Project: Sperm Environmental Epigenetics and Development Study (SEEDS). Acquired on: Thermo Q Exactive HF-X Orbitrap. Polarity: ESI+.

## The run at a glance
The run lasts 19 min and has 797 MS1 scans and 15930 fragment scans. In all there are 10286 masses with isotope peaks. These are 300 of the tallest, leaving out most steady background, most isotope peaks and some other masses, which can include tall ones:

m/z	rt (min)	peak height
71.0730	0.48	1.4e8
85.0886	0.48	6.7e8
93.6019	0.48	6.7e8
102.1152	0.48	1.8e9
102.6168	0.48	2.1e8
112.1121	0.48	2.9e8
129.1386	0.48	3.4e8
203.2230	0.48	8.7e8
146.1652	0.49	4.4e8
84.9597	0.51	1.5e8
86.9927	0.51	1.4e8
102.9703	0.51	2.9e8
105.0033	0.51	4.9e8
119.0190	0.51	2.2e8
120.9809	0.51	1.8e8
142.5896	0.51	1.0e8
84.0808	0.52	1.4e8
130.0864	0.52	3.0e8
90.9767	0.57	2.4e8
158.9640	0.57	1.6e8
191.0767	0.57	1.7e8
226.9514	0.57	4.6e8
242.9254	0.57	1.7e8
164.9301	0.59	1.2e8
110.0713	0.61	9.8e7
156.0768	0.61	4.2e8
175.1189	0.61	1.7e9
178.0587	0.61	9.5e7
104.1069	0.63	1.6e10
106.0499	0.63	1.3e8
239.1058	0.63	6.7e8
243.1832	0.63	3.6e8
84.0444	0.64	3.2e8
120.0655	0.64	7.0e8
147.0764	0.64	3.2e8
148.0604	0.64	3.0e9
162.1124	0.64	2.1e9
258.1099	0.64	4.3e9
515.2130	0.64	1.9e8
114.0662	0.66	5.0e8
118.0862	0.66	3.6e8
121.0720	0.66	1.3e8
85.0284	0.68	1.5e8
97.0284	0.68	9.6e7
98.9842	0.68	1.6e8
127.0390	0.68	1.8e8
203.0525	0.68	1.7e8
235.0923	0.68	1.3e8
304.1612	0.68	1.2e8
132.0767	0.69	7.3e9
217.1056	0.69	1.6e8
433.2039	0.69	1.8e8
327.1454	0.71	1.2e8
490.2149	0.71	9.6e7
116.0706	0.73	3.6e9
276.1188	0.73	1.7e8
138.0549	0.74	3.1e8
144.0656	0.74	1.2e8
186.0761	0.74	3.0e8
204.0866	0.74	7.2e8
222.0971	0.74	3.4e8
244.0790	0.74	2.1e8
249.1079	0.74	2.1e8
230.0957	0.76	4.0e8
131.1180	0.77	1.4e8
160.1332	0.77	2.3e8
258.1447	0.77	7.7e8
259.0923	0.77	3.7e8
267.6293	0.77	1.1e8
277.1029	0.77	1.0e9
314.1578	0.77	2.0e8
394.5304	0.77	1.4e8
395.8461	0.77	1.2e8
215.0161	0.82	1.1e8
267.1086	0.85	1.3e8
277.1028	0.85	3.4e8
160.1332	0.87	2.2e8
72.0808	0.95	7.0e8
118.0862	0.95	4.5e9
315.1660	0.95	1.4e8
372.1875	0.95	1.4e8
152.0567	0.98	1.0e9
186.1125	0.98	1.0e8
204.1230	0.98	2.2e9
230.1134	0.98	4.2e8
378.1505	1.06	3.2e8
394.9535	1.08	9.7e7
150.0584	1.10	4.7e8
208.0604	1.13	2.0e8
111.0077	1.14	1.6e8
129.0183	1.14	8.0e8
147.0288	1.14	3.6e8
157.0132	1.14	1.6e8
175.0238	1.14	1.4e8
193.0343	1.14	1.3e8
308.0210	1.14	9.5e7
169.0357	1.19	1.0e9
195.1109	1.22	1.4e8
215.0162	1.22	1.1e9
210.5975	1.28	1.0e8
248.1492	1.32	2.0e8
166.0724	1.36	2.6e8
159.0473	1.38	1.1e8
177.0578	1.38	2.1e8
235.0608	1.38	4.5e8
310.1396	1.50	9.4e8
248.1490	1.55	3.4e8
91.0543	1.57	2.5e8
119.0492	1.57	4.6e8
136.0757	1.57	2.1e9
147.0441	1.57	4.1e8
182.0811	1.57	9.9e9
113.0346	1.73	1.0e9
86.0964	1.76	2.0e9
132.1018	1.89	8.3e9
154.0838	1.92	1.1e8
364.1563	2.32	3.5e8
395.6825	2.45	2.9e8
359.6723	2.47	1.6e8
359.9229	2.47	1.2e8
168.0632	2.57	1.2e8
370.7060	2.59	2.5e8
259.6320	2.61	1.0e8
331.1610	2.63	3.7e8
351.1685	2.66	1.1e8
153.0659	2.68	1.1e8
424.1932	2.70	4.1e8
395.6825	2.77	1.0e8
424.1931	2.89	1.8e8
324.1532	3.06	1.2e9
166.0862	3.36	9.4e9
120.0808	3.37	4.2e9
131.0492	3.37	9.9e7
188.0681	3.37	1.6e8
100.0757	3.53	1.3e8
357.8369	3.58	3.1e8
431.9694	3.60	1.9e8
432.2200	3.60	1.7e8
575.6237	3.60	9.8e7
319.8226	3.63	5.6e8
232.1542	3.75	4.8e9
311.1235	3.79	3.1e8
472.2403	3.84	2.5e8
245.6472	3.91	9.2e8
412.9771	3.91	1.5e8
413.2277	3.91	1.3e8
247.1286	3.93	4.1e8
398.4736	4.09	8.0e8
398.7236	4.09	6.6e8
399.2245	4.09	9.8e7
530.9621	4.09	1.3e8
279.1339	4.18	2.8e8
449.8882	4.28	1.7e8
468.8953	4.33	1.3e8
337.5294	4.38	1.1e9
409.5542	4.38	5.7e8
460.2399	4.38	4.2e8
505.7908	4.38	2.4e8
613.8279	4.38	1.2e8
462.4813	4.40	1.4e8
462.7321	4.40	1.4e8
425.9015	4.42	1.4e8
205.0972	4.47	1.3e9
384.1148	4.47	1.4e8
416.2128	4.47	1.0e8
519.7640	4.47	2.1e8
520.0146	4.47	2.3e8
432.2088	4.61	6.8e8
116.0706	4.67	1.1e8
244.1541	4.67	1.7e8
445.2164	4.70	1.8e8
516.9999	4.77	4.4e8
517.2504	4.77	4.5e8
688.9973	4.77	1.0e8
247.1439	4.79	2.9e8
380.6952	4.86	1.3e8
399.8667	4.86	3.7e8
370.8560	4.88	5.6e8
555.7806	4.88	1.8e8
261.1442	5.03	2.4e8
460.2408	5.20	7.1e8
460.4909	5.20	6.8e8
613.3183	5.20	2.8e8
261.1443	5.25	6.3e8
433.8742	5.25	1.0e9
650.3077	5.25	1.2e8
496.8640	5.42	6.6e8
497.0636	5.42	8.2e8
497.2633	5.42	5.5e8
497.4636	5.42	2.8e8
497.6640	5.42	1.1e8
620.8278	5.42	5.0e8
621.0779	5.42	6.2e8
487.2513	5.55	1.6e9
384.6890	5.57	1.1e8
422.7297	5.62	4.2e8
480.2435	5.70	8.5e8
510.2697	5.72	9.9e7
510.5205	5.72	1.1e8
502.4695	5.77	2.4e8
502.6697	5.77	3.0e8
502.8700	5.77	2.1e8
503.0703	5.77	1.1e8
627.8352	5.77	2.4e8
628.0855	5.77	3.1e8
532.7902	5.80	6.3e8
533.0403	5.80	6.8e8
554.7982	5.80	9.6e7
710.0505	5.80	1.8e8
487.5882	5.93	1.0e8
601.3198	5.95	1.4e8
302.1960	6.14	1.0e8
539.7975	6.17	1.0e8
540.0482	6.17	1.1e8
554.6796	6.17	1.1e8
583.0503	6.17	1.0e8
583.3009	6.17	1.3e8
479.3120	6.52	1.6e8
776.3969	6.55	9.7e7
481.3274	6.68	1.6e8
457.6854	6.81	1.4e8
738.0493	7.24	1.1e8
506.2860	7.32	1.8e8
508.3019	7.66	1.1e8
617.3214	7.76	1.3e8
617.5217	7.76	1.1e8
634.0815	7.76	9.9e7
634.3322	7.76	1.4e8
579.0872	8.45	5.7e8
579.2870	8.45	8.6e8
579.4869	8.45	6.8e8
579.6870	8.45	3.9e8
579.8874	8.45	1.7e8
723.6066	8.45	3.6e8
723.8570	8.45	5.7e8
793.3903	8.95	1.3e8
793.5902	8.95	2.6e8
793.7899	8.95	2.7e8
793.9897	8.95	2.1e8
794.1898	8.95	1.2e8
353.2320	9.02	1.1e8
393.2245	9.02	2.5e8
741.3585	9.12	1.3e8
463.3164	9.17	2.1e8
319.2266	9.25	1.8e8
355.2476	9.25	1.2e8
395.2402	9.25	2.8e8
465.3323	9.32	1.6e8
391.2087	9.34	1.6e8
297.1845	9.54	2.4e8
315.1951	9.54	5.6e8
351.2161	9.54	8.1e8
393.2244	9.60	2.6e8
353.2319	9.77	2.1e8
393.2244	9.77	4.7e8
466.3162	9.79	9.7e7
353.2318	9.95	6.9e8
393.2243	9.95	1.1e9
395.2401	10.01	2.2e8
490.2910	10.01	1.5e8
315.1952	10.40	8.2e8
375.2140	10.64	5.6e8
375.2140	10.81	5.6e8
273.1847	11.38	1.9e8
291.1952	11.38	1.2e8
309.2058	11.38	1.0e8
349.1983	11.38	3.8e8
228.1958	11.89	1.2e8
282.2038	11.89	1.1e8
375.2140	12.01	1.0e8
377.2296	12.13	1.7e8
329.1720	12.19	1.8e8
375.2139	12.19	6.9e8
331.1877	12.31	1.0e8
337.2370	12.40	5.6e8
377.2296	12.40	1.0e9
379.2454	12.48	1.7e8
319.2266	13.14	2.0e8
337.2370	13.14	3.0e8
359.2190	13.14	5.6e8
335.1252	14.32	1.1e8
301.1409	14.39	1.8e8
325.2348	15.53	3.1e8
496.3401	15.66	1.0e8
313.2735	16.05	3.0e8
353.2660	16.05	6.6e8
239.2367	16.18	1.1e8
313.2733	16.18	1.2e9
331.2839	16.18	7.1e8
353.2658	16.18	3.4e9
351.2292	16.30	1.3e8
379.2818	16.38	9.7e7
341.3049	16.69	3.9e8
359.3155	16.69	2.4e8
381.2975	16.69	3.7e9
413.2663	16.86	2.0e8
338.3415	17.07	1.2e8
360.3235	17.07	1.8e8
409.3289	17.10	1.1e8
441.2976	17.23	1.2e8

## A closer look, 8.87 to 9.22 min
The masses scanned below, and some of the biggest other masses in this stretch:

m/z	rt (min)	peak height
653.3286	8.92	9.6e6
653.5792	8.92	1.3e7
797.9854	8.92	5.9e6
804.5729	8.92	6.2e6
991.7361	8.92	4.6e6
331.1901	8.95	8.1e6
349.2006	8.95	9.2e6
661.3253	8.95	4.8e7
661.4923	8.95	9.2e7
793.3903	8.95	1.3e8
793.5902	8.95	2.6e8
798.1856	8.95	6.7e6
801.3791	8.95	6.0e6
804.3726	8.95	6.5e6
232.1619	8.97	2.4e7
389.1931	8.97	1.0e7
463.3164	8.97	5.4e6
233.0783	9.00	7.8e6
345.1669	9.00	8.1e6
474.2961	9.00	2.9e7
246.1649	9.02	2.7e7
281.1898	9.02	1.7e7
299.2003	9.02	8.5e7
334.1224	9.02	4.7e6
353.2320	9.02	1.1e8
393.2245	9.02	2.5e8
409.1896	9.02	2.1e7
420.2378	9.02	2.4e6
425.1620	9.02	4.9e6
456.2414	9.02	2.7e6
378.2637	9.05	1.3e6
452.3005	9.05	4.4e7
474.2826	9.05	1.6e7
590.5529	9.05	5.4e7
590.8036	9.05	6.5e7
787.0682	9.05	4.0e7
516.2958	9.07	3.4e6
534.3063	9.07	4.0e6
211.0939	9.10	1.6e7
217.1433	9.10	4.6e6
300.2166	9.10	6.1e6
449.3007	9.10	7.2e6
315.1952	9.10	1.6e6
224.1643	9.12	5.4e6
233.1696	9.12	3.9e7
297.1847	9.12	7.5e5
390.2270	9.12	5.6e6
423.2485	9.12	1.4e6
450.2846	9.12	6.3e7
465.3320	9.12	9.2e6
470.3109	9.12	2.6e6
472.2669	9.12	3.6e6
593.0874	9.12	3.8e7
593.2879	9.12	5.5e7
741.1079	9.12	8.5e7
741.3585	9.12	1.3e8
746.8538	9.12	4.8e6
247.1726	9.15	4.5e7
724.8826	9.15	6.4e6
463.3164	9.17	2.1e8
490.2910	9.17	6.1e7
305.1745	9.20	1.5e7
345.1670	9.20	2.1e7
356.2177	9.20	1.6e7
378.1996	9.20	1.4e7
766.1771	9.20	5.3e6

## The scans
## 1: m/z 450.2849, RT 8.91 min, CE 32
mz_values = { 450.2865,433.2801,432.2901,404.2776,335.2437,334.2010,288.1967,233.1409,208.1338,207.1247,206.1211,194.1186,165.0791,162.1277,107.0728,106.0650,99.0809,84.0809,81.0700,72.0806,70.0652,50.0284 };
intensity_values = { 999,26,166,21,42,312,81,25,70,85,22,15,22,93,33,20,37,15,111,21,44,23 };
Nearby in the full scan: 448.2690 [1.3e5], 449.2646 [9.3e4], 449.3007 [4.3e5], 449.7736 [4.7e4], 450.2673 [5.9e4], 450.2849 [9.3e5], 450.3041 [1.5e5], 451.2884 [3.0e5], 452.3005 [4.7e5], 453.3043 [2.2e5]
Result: Ion formula probably C25H40NO6+. (p = 0.83).
Peak assignments: 70.0652 C4H8N+ | 72.0806 C4H10N+ | 81.0700 C6H9+ | 84.0809 C5H10N+ | 99.0809 C6H11O+ | 106.0650 C7H8N+ | 107.0728 C7H9N+• | 162.1277 C11H16N+ | 194.1186 C11H16NO2+ | 207.1247 C12H17NO2+• | 208.1338 C12H18NO2+ | 288.1967 C18H26NO2+ | 334.2010 C19H28NO4+ | 335.2437 C17H35O6+ | 450.2865 C25H40NO6+ precursor

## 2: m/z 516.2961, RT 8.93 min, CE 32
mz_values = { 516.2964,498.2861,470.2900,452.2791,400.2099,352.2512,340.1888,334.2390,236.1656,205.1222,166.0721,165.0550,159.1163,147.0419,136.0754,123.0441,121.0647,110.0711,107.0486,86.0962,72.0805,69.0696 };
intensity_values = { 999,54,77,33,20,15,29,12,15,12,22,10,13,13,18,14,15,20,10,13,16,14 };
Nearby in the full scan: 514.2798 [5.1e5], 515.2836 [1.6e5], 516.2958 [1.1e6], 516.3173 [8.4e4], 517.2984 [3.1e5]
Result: Ion C29H42NO7+, likely [M+H]+ of C29H41NO7; structure open. (p = 0.92).
Peak assignments: 69.0696 C5H9+ | 72.0805 C4H10N+ | 86.0962 C5H12N+ | 107.0486 C7H7O+ | 121.0647 C8H9O+ | 123.0441 C7H7O2+ | 136.0754 C8H10NO+ | 159.1163 C12H15+ | 165.0550 C9H9O3+ | 205.1222 C13H17O2+ | 236.1656 C14H22NO2+ | 334.2390 C20H32NO3+ | 340.1888 C18H28O6+• | 452.2791 C28H38NO4+ (loss of CH2O2 + H2O) | 470.2900 C28H40NO5+ (loss of CH2O2) | 498.2861 C29H40NO6+ (loss of H2O) | 516.2964 C29H42NO7+ precursor

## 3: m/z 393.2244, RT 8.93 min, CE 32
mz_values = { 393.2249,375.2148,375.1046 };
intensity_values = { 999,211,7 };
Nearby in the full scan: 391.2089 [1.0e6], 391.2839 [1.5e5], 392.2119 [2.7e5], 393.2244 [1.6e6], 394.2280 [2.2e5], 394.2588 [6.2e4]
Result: Ion formula probably C20H34NaO6+. This scan alone may not settle the call. (p = 0.87).
Peak assignments: 375.2148 C20H32NaO5+ (loss of H2O) | 393.2249 C20H34NaO6+ precursor
Structure candidates for C20H34O6 [M+Na]+, most likely first: Kalmanol, CC1(O)CC2(O)CC(O)C3(O)C(CC(O)C3(C)C)C(C)(O)C3CCC1C32, p=0.11 | 6-keto-PGF1a, CCCCCC(O)C=CC1C(O)CC(O)C1CC(=O)CCCCC(=O)O, p=0.06 | grayanotoxin III, CC1(O)CC23CC(O)C4(O)C(CC(O)C4(C)C)C(C)(O)C2CCC1C3O, p=0.05 | none of these, p=0.78

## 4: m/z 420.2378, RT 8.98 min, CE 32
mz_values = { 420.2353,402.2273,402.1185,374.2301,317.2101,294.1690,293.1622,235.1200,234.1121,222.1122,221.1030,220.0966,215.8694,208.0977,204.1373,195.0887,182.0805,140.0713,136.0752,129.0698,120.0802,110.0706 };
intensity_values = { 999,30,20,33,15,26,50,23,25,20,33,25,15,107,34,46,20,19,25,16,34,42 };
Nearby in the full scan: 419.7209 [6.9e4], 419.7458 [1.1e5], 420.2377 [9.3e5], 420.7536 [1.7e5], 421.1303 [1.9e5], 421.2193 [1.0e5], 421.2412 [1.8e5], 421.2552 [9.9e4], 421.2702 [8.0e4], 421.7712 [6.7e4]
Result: Neutral losses: H2O to 402.2273. By mass alone: 140.0713 C7H10NO2+, 129.0698 C10H9+. No formula scored well. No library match.

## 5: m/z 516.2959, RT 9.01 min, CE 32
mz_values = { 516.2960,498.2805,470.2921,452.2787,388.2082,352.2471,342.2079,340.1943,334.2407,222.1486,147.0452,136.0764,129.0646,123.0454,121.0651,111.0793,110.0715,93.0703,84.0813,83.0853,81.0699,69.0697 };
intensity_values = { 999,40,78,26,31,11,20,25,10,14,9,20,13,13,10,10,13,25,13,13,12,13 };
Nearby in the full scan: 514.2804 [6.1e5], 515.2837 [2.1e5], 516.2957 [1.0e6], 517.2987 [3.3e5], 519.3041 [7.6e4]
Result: Ion formula probably C29H42NO7+. (p = 0.71).
Peak assignments: 69.0697 C5H9+ | 81.0699 C6H9+ | 83.0853 C6H11+ | 84.0813 C5H10N+ | 93.0703 C7H9+ | 121.0651 C8H9O+ | 136.0764 C8H10NO+ | 222.1486 C13H20NO2+ | 452.2787 C28H38NO4+ (loss of CH2O2 + H2O) | 470.2921 C28H40NO5+ (loss of CH2O2) | 516.2960 C29H42NO7+ precursor
Structure candidates for C29H41NO7 [M+H]+, most likely first: CCC(C)C(C(=O)O)N1Cc2c(cc(O)c3c2OC2(C3)C(C)CCC3C(C)(C)C(O)C(O)CC32C)C1=O, p=0.29 | none of these, p=0.71

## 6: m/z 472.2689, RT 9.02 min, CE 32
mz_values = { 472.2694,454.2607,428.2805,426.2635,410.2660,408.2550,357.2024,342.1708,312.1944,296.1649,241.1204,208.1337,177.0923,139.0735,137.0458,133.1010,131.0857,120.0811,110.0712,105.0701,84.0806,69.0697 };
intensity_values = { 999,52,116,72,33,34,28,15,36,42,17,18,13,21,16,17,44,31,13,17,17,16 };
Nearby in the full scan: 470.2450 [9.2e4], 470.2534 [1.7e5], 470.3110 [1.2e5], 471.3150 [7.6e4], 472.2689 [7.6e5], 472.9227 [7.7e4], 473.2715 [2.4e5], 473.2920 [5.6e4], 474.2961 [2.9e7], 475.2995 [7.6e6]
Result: Ion formula probably C27H38NO6+. (p = 0.87).
Peak assignments: 69.0697 C5H9+ | 84.0806 C5H10N+ | 105.0701 C8H9+ | 120.0811 C8H10N+ | 131.0857 C10H11+ | 133.1010 C10H13+ | 208.1337 C12H18NO2+ | 296.1649 C19H22NO2+ | 312.1944 C17H28O5+• | 342.1708 C20H24NO4+ | 408.2550 C26H34NO3+ (loss of CH2O2 + H2O) | 426.2635 C26H36NO4+ (loss of CH2O2) | 428.2805 C26H38NO4+ (loss of CO2) | 454.2607 C27H36NO5+ (loss of H2O) | 472.2694 C27H38NO6+ precursor

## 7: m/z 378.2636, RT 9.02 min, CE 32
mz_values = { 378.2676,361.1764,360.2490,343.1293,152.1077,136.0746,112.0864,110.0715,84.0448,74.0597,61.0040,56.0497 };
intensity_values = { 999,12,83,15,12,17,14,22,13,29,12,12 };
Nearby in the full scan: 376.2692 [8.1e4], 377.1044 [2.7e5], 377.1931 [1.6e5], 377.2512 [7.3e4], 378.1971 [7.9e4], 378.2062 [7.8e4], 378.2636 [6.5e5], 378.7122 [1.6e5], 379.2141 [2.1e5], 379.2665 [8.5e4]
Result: By mass alone: 152.1077 C9H14NO+, 110.0715 C5H8N3+, 84.0448 C4H6NO+, 74.0597 C3H8NO+, 56.0497 C3H6N+. No formula scored well. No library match.

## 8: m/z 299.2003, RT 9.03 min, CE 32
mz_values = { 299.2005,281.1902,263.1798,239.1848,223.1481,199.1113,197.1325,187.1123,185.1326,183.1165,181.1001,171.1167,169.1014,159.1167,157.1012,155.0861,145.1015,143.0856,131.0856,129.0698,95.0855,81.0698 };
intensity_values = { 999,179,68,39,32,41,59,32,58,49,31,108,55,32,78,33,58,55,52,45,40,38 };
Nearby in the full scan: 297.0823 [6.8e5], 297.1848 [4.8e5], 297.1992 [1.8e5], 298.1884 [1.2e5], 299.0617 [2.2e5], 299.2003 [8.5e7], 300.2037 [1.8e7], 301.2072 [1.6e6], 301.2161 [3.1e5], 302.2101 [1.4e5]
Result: The ion is C20H27O2+. (p = 1.00).
Peak assignments: 81.0698 C6H9+ | 95.0855 C7H11+ | 129.0698 C10H9+ | 131.0856 C10H11+ | 143.0856 C11H11+ | 145.1015 C11H13+ | 155.0861 C12H11+ | 157.1012 C12H13+ | 159.1167 C12H15+ | 169.1014 C13H13+ | 171.1167 C13H15+ | 183.1165 C14H15+ | 185.1326 C14H17+ | 187.1123 C13H15O+ | 197.1325 C15H17+ | 199.1113 C14H15O+ | 223.1481 C17H19+ (loss of C3H8O2) | 263.1798 C20H23+ (loss of 2 H2O) | 281.1902 C20H25O+ (loss of H2O) | 299.2005 C20H27O2+ precursor

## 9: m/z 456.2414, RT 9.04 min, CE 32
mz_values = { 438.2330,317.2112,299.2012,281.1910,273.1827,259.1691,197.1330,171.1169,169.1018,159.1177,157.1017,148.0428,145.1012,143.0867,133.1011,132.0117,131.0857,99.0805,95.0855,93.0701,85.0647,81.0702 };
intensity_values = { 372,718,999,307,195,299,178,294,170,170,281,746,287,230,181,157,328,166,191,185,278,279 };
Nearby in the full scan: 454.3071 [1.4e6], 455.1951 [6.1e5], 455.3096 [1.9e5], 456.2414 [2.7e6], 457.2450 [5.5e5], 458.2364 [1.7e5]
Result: By mass alone: 171.1169 C13H15+, 169.1018 C13H13+, 157.1017 C12H13+, 145.1012 C11H13+, 133.1011 C10H13+, 131.0857 C10H11+, 99.0805 C6H11O+, 95.0855 C7H11+, 93.0701 C7H9+, 85.0647 C5H9O+, 81.0702 C6H9+. No formula scored well. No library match.

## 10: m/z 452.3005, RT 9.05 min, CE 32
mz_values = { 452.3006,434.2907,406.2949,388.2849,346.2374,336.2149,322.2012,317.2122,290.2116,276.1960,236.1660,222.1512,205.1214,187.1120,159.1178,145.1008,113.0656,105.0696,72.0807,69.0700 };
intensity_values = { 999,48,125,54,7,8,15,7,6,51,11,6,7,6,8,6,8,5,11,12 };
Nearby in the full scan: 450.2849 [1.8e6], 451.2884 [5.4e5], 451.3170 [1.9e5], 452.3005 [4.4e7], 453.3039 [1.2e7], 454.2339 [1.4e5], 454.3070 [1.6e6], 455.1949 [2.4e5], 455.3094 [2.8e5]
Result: The ion is C25H42NO6+. (p = 0.99).
Peak assignments: 69.0700 C5H9+ | 72.0807 C4H10N+ | 105.0696 C8H9+ | 145.1008 C11H13+ | 159.1178 C12H15+ | 187.1120 C13H15O+ | 276.1960 C17H26NO2+ | 290.2116 C18H28NO2+ | 317.2122 C20H29O3+ | 322.2012 C18H28NO4+ | 346.2374 C21H32NO3+ | 388.2849 C24H38NO3+ (loss of CH2O2 + H2O) | 406.2949 C24H40NO4+ (loss of CH2O2) | 434.2907 C25H40NO5+ (loss of H2O) | 452.3006 C25H42NO6+ precursor

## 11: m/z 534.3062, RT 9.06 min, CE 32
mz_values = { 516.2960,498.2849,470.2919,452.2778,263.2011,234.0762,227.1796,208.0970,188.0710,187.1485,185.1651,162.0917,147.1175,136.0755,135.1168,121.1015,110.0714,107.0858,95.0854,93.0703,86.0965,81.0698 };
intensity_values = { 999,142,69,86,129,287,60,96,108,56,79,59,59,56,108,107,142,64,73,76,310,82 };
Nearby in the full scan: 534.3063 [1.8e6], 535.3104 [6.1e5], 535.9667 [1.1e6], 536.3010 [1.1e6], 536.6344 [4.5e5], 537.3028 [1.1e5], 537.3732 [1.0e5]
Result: Ion C29H44NO8+, likely [M+H]+ of C29H43NO8; structure open. (p = 0.79).
Peak assignments: 81.0698 C6H9+ | 86.0965 C5H12N+ | 93.0703 C7H9+ | 95.0854 C7H11+ | 107.0858 C8H11+ | 121.1015 C9H13+ | 135.1168 C10H15+ | 136.0755 C8H10NO+ | 147.1175 C11H15+ | 162.0917 C10H12NO+ | 187.1485 C14H19+ | 188.0710 C11H10NO2+ | 208.0970 C11H14NO3+ | 227.1796 C17H23+ | 234.0762 C12H12NO4+ | 263.2011 C17H27O2+ | 470.2919 C28H40NO5+ (loss of CH2O2 + H2O) | 498.2849 C29H40NO6+ (loss of 2 H2O) | 516.2960 C29H42NO7+ (loss of H2O)

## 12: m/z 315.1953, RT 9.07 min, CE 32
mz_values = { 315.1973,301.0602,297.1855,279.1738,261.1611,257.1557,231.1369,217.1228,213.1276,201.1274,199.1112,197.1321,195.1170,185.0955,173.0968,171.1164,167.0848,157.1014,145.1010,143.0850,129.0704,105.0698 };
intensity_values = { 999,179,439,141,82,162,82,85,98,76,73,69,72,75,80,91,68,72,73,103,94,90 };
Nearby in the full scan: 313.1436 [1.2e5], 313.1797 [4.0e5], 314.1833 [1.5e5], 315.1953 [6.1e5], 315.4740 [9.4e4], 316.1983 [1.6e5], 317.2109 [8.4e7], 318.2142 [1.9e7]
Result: The ion is C20H27O3+. (p = 1.00).
Peak assignments: 105.0698 C8H9+ | 129.0704 C10H9+ | 143.0850 C11H11+ | 145.1010 C11H13+ | 157.1014 C12H13+ | 167.0848 C13H11+ | 171.1164 C13H15+ | 173.0968 C12H13O+ | 185.0955 C13H13O+ | 195.1170 C15H15+ | 197.1321 C15H17+ | 199.1112 C14H15O+ | 201.1274 C14H17O+ | 213.1276 C15H17O+ | 217.1228 C14H17O2+ (loss of C6H10O) | 279.1738 C20H23O+ (loss of 2 H2O) | 297.1855 C20H25O2+ (loss of H2O) | 315.1973 C20H27O3+ precursor

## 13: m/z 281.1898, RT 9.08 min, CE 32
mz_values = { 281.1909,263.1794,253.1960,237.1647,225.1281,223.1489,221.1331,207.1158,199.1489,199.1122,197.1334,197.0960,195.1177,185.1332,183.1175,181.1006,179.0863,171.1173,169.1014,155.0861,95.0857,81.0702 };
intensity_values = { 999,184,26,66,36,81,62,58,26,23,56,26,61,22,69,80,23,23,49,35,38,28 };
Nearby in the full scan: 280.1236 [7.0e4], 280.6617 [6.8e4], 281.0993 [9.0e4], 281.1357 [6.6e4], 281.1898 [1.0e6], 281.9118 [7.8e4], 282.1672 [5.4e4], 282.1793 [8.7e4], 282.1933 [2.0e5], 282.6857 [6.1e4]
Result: The ion is C20H25O+. (p = 0.99).
Peak assignments: 81.0702 C6H9+ | 95.0857 C7H11+ | 155.0861 C12H11+ | 169.1014 C13H13+ | 171.1173 C13H15+ | 179.0863 C14H11+ | 181.1006 C14H13+ | 183.1175 C14H15+ (loss of C6H10O) | 185.1332 C14H17+ (loss of C6H8O) | 195.1177 C15H15+ (loss of C5H10O) | 197.0960 C14H13O+ (loss of C6H12) | 197.1334 C15H17+ (loss of C5H8O) | 199.1122 C14H15O+ (loss of C6H10) | 199.1489 C15H19+ (loss of C5H6O) | 221.1331 C17H17+ (loss of C3H8O) | 223.1489 C17H19+ (loss of C3H6O) | 225.1281 C16H17O+ (loss of C4H8) | 237.1647 C18H21+ (loss of C2H4O) | 253.1960 C19H25+ (loss of CO) | 263.1794 C20H23+ (loss of H2O) | 281.1909 C20H25O+ precursor

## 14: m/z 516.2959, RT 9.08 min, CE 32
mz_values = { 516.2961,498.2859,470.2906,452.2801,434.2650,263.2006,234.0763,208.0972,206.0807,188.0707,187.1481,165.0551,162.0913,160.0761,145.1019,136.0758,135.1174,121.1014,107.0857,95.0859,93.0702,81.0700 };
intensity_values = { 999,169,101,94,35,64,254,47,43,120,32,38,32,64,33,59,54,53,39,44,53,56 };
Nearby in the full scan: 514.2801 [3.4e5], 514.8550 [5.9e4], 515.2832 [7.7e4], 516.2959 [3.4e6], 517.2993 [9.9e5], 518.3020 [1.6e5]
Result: Comes out with scan 11, and together they fit one molecule, C29H43NO8, as [M+H]+ there and [M+H-H2O]+ here. So this ion is probably C29H42NO7+.
Peak assignments: 81.0700 C6H9+ | 93.0702 C7H9+ | 95.0859 C7H11+ | 107.0857 C8H11+ | 121.1014 C9H13+ | 135.1174 C10H15+ | 136.0758 C8H10NO+ | 145.1019 C11H13+ | 160.0761 C10H10NO+ | 162.0913 C10H12NO+ | 165.0551 C9H9O3+ | 187.1481 C14H19+ | 188.0707 C11H10NO2+ | 206.0807 C11H12NO3+ | 208.0972 C11H14NO3+ | 234.0763 C12H12NO4+ | 263.2006 C17H27O2+ | 434.2650 C25H38O6+• | 452.2801 C28H38NO4+ (loss of CH2O2 + H2O) | 470.2906 C28H40NO5+ (loss of CH2O2) | 498.2859 C29H40NO6+ (loss of H2O) | 516.2961 C29H42NO7+ precursor

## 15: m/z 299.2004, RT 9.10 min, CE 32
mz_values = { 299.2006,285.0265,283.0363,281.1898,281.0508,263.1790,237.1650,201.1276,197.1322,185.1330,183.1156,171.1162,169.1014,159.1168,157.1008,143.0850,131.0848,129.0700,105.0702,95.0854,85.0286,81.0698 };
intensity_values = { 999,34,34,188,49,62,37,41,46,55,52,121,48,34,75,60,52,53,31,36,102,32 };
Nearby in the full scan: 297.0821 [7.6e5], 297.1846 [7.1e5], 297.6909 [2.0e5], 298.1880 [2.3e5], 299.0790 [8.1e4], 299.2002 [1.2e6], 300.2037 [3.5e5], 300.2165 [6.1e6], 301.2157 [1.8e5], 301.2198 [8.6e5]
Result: The ion is C20H27O2+. (p = 1.00).
Peak assignments: 81.0698 C6H9+ | 85.0286 C4H5O2+ | 95.0854 C7H11+ | 105.0702 C8H9+ | 129.0700 C10H9+ | 131.0848 C10H11+ | 143.0850 C11H11+ | 157.1008 C12H13+ | 159.1168 C12H15+ | 169.1014 C13H13+ | 171.1162 C13H15+ | 185.1330 C14H17+ | 197.1322 C15H17+ | 201.1276 C14H17O+ (loss of C6H10O) | 263.1790 C20H23+ (loss of 2 H2O) | 281.1898 C20H25O+ (loss of H2O) | 299.2006 C20H27O2+ precursor

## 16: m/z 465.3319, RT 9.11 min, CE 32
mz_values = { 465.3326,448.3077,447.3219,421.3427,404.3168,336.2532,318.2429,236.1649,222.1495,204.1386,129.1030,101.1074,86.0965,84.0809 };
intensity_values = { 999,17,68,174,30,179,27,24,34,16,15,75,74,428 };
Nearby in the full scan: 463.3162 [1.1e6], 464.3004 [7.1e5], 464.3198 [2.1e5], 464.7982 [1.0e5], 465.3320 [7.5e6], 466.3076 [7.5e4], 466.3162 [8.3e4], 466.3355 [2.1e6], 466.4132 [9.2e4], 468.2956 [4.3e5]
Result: Ion formula probably C26H45N2O5+. (p = 0.88).
Peak assignments: 84.0809 C5H10N+ | 86.0965 C5H12N+ | 101.1074 C5H13N2+ | 222.1495 C13H20NO2+ | 236.1649 C14H22NO2+ | 318.2429 C20H32NO2+ | 336.2532 C20H34NO3+ | 404.3168 C25H42NO3+ (loss of CH3NO2) | 421.3427 C25H45N2O3+ (loss of CO2) | 447.3219 C26H43N2O4+ (loss of H2O) | 465.3326 C26H45N2O5+ precursor

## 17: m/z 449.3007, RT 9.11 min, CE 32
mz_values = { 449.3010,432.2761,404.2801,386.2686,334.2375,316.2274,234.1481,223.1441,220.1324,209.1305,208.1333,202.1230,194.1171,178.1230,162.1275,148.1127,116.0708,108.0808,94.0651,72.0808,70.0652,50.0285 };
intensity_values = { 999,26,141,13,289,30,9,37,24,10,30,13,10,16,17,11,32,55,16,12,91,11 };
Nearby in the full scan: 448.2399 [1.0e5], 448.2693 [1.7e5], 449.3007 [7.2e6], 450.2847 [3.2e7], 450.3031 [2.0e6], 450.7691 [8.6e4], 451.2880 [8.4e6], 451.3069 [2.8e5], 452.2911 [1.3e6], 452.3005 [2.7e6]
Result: Ion formula probably C25H41N2O5+. (p = 0.89).
Peak assignments: 70.0652 C4H8N+ | 72.0808 C4H10N+ | 94.0651 C6H8N+ | 108.0808 C7H10N+ | 116.0708 C5H10NO2+ | 162.1275 C11H16N+ | 178.1230 C11H16NO+ | 202.1230 C13H16NO+ | 208.1333 C12H18NO2+ | 220.1324 C13H18NO2+ | 223.1441 C12H19N2O2+ | 316.2274 C20H30NO2+ | 334.2375 C20H32NO3+ | 386.2686 C24H36NO3+ (loss of CH5NO2) | 404.2801 C24H38NO4+ (loss of CH3NO) | 432.2761 C25H38NO5+ (loss of NH3) | 449.3010 C25H41N2O5+ precursor

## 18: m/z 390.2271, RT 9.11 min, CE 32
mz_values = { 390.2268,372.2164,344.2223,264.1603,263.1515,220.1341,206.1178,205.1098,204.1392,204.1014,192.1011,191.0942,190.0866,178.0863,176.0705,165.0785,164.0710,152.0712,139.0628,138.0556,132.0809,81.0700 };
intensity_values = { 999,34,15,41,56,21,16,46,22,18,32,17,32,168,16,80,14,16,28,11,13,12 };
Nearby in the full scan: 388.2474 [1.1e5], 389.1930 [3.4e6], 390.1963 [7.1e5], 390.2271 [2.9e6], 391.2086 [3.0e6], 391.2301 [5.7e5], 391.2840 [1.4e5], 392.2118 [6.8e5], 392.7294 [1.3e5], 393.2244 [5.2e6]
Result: The ion is C22H32NO5+. (p = 0.95).
Peak assignments: 81.0700 C6H9+ | 132.0809 C9H10N+ | 138.0556 C7H8NO2+ | 139.0628 C7H9NO2+• | 152.0712 C8H10NO2+ | 164.0710 C9H10NO2+ | 165.0785 C9H11NO2+• | 176.0705 C10H10NO2+ | 178.0863 C10H12NO2+ | 190.0866 C11H12NO2+ | 191.0942 C11H13NO2+• | 192.1011 C11H14NO2+ | 204.1014 C12H14NO2+ | 204.1392 C13H18NO+ | 205.1098 C12H15NO2+• | 206.1178 C12H16NO2+ | 220.1341 C13H18NO2+ | 263.1515 C15H21NO3+• | 264.1603 C15H22NO3+ | 344.2223 C21H30NO3+ (loss of CH2O2) | 372.2164 C22H30NO4+ (loss of H2O) | 390.2268 C22H32NO5+ precursor

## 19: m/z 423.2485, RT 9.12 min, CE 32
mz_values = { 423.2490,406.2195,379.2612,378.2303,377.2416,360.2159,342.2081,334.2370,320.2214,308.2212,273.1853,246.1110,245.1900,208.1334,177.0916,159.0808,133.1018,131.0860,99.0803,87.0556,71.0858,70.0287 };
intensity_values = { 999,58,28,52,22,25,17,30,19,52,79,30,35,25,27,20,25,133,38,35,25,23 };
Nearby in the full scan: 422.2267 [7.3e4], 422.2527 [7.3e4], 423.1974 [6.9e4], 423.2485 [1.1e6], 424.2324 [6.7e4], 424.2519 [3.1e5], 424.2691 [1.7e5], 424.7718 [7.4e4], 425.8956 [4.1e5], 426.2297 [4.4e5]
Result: Ion C22H35N2O6+, likely [M+H]+ of C22H34N2O6; structure open. (p = 0.96).
Peak assignments: 70.0287 C3H4NO+ | 71.0858 C5H11+ | 87.0556 C3H7N2O+ | 99.0803 C6H11O+ | 131.0860 C10H11+ | 133.1018 C10H13+ | 159.0808 C11H11O+ | 177.0916 C11H13O2+ | 208.1334 C12H18NO2+ | 245.1900 C17H25O+ | 273.1853 C18H25O2+ | 308.2212 C18H30NO3+ | 320.2214 C19H30NO3+ | 334.2370 C20H32NO3+ (loss of C2H3NO3) | 360.2159 C21H30NO4+ (loss of CH5NO2) | 423.2490 C22H35N2O6+ precursor

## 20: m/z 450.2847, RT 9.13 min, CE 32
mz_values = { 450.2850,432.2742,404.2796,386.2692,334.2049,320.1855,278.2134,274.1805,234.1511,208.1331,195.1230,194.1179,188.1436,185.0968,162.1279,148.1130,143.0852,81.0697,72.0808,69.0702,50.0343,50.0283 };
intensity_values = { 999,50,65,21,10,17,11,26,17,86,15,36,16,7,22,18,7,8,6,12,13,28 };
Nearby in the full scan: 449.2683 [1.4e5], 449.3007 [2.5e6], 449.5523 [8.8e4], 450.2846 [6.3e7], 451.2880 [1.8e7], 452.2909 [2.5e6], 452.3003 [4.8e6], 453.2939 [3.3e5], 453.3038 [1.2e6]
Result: The ion is C25H40NO6+. (p = 0.96).
Peak assignments: 69.0702 C5H9+ | 72.0808 C4H10N+ | 81.0697 C6H9+ | 143.0852 C11H11+ | 148.1130 C10H14N+ | 162.1279 C11H16N+ | 185.0968 C13H13O+ | 188.1436 C13H18N+ | 194.1179 C11H16NO2+ | 208.1331 C12H18NO2+ | 274.1805 C17H24NO2+ | 320.1855 C18H26NO4+ | 386.2692 C24H36NO3+ (loss of CH2O2 + H2O) | 404.2796 C24H38NO4+ (loss of CH2O2) | 432.2742 C25H38NO5+ (loss of H2O) | 450.2850 C25H40NO6+ precursor

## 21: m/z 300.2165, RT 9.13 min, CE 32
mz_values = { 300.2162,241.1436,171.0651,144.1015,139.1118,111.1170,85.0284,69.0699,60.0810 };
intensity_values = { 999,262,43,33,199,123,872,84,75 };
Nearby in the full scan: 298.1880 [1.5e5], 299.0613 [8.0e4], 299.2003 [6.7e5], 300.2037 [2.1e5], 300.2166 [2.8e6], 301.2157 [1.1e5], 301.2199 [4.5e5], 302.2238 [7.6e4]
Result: [M+H]+ of CAR 9:1, C16H29NO4 (rule-based lipid annotation).
Peak assignments: 60.0810 C3H10N+ | 69.0699 C5H9+ | 85.0284 C4H5O2+ | 111.1170 C8H15+ | 139.1118 C9H15O+ | 171.0651 C8H11O4+ | 241.1436 C13H21O4+ (loss of C3H9N) | 300.2162 C16H30NO4+ precursor

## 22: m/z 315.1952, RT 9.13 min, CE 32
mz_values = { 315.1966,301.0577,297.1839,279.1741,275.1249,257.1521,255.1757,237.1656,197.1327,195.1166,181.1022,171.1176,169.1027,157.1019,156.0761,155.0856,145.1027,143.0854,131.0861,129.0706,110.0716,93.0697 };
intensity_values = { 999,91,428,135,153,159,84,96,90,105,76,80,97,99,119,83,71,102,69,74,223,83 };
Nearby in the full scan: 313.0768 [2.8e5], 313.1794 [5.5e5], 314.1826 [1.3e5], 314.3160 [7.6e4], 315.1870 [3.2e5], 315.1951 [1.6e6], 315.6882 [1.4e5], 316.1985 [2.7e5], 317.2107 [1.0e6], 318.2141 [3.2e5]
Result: The ion is C20H27O3+. (p = 1.00).
Peak assignments: 93.0697 C7H9+ | 129.0706 C10H9+ | 131.0861 C10H11+ | 143.0854 C11H11+ | 155.0856 C12H11+ | 157.1019 C12H13+ | 171.1176 C13H15+ | 181.1022 C14H13+ | 195.1166 C15H15+ | 197.1327 C15H17+ | 279.1741 C20H23O+ (loss of 2 H2O) | 315.1966 C20H27O3+ precursor

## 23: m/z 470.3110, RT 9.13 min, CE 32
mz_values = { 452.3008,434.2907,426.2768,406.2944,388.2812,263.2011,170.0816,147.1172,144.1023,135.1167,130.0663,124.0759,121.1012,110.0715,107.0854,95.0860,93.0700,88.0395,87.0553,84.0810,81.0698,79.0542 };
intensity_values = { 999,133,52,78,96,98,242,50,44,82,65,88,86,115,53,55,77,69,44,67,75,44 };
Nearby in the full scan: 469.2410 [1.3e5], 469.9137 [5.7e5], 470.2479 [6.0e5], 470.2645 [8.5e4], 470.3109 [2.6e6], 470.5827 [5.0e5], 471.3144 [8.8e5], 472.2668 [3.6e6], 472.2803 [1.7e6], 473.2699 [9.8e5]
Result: Ion C25H44NO7+, likely [M+H]+ of C25H43NO7; structure open. (p = 0.80).
Peak assignments: 79.0542 C6H7+ | 81.0698 C6H9+ | 84.0810 C5H10N+ | 88.0395 C3H6NO2+ | 93.0700 C7H9+ | 95.0860 C7H11+ | 107.0854 C8H11+ | 121.1012 C9H13+ | 124.0759 C7H10NO+ | 135.1167 C10H15+ | 144.1023 C7H14NO2+ | 147.1172 C11H15+ | 170.0816 C8H12NO3+ | 263.2011 C17H27O2+ | 406.2944 C24H40NO4+ (loss of CH2O2 + H2O) | 434.2907 C25H40NO5+ (loss of 2 H2O) | 452.3008 C25H42NO6+ (loss of H2O)

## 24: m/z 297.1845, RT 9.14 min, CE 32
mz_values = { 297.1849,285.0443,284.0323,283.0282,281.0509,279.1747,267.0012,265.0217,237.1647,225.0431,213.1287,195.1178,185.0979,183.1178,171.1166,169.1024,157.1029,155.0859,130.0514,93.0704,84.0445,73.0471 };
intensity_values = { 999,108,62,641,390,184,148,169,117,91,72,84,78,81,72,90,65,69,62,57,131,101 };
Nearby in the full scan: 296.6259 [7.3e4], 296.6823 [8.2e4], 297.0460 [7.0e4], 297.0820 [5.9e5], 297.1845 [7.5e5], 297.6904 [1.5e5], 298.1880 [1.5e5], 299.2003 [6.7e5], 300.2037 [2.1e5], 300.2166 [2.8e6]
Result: Ion formula probably C20H25O2+. The spectrum may be mixed.

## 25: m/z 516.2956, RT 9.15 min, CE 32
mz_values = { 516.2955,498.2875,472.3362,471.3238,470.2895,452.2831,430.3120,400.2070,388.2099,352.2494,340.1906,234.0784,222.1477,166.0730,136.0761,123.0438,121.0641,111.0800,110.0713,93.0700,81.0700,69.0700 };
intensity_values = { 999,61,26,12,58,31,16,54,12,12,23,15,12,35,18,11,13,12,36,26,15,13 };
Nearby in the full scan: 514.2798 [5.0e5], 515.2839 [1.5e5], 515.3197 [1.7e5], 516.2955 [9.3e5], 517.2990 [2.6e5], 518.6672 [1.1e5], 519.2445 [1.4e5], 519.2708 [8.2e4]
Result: Elutes with scan 11, and the two masses fit one molecule, C29H43NO8, as [M+H]+ there and [M+H-H2O]+ here. That would make the ion C29H42NO7+.

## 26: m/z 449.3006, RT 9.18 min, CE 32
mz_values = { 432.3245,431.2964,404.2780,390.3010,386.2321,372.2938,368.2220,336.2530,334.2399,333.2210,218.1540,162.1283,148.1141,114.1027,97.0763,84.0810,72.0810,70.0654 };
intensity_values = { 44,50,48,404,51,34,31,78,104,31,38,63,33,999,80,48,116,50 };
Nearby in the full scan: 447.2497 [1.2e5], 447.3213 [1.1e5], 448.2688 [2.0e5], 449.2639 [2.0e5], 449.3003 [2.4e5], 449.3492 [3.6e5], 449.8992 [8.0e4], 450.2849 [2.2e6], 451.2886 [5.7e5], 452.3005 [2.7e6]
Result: Ion formula probably C25H41N2O5+. This scan alone may not settle the call. The spectrum may be mixed.

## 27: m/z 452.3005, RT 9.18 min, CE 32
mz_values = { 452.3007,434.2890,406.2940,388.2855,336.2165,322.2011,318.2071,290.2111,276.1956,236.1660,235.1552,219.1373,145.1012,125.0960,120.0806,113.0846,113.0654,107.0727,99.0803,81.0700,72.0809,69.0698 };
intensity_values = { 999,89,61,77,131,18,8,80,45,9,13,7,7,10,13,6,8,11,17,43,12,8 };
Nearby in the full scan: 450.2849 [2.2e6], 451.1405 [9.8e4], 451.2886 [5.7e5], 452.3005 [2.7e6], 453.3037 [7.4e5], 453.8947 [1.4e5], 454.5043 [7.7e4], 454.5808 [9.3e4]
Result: The ion is C25H42NO6+. (p = 0.97).
Peak assignments: 69.0698 C5H9+ | 72.0809 C4H10N+ | 81.0700 C6H9+ | 99.0803 C6H11O+ | 120.0806 C8H10N+ | 125.0960 C8H13O+ | 145.1012 C11H13+ | 219.1373 C14H19O2+ | 276.1956 C17H26NO2+ | 290.2111 C18H28NO2+ | 318.2071 C19H28NO3+ | 322.2011 C18H28NO4+ | 336.2165 C19H30NO4+ | 388.2855 C24H38NO3+ (loss of CH2O2 + H2O) | 406.2940 C24H40NO4+ (loss of CH2O2) | 434.2890 C25H40NO5+ (loss of H2O) | 452.3007 C25H42NO6+ precursor

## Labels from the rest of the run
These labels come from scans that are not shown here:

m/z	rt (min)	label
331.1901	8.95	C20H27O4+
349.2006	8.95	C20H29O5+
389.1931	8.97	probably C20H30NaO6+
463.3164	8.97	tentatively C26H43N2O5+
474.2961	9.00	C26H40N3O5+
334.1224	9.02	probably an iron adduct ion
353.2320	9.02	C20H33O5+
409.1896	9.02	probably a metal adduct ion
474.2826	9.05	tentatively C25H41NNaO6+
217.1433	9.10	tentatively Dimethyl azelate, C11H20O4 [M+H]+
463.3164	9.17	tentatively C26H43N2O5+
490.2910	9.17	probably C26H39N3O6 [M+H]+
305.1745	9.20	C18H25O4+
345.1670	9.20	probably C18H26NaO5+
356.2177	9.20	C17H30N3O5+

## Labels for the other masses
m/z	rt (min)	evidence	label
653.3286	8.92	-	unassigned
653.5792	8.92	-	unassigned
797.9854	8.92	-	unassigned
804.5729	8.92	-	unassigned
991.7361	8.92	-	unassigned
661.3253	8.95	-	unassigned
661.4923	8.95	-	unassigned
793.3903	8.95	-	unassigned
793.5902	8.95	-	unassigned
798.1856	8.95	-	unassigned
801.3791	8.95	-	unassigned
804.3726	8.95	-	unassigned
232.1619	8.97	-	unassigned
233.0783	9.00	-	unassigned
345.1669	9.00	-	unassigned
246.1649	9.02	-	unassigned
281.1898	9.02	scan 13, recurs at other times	C20H25O+ (perhaps background, or a peak's tail)
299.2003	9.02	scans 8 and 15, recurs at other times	C20H27O2+ (perhaps background, or a peak's tail)
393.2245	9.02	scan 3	tentatively C20H34NaO6+
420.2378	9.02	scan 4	unassigned
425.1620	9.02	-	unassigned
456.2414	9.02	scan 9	unassigned
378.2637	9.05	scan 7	unassigned
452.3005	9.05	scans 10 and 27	C25H42NO6+
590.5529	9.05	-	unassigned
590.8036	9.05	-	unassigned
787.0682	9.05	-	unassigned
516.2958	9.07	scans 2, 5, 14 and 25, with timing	probably [M+H-H2O]+ of the molecule that gives 534.3063 (C29H43NO8)
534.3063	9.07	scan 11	probably C29H43NO8 [M+H]+
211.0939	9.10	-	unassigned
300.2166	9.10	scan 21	CAR 9:1, C16H29NO4 [M+H]+
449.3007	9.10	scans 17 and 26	tentatively C25H41N2O5+
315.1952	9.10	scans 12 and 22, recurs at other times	C20H27O3+ (perhaps background, or a peak's tail)
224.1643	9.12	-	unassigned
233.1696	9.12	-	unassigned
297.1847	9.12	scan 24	tentatively C20H25O2+ (the spectrum may be mixed)
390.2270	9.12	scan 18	C22H32NO5+
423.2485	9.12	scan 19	probably C22H34N2O6 [M+H]+
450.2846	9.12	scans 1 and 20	tentatively C25H40NO6+
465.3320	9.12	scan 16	tentatively C26H45N2O5+
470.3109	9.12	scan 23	probably C25H43NO7 [M+H]+
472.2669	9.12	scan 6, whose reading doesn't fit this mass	unassigned
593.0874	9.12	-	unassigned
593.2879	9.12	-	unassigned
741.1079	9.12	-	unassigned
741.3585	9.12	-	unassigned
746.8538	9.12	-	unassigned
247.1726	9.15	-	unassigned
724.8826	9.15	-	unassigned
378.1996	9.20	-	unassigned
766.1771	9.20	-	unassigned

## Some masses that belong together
- At 9.07 min, 2 masses probably come from one molecule, C29H43NO8: 534.3063 [M+H]+ and 516.2958 [M+H-H2O]+.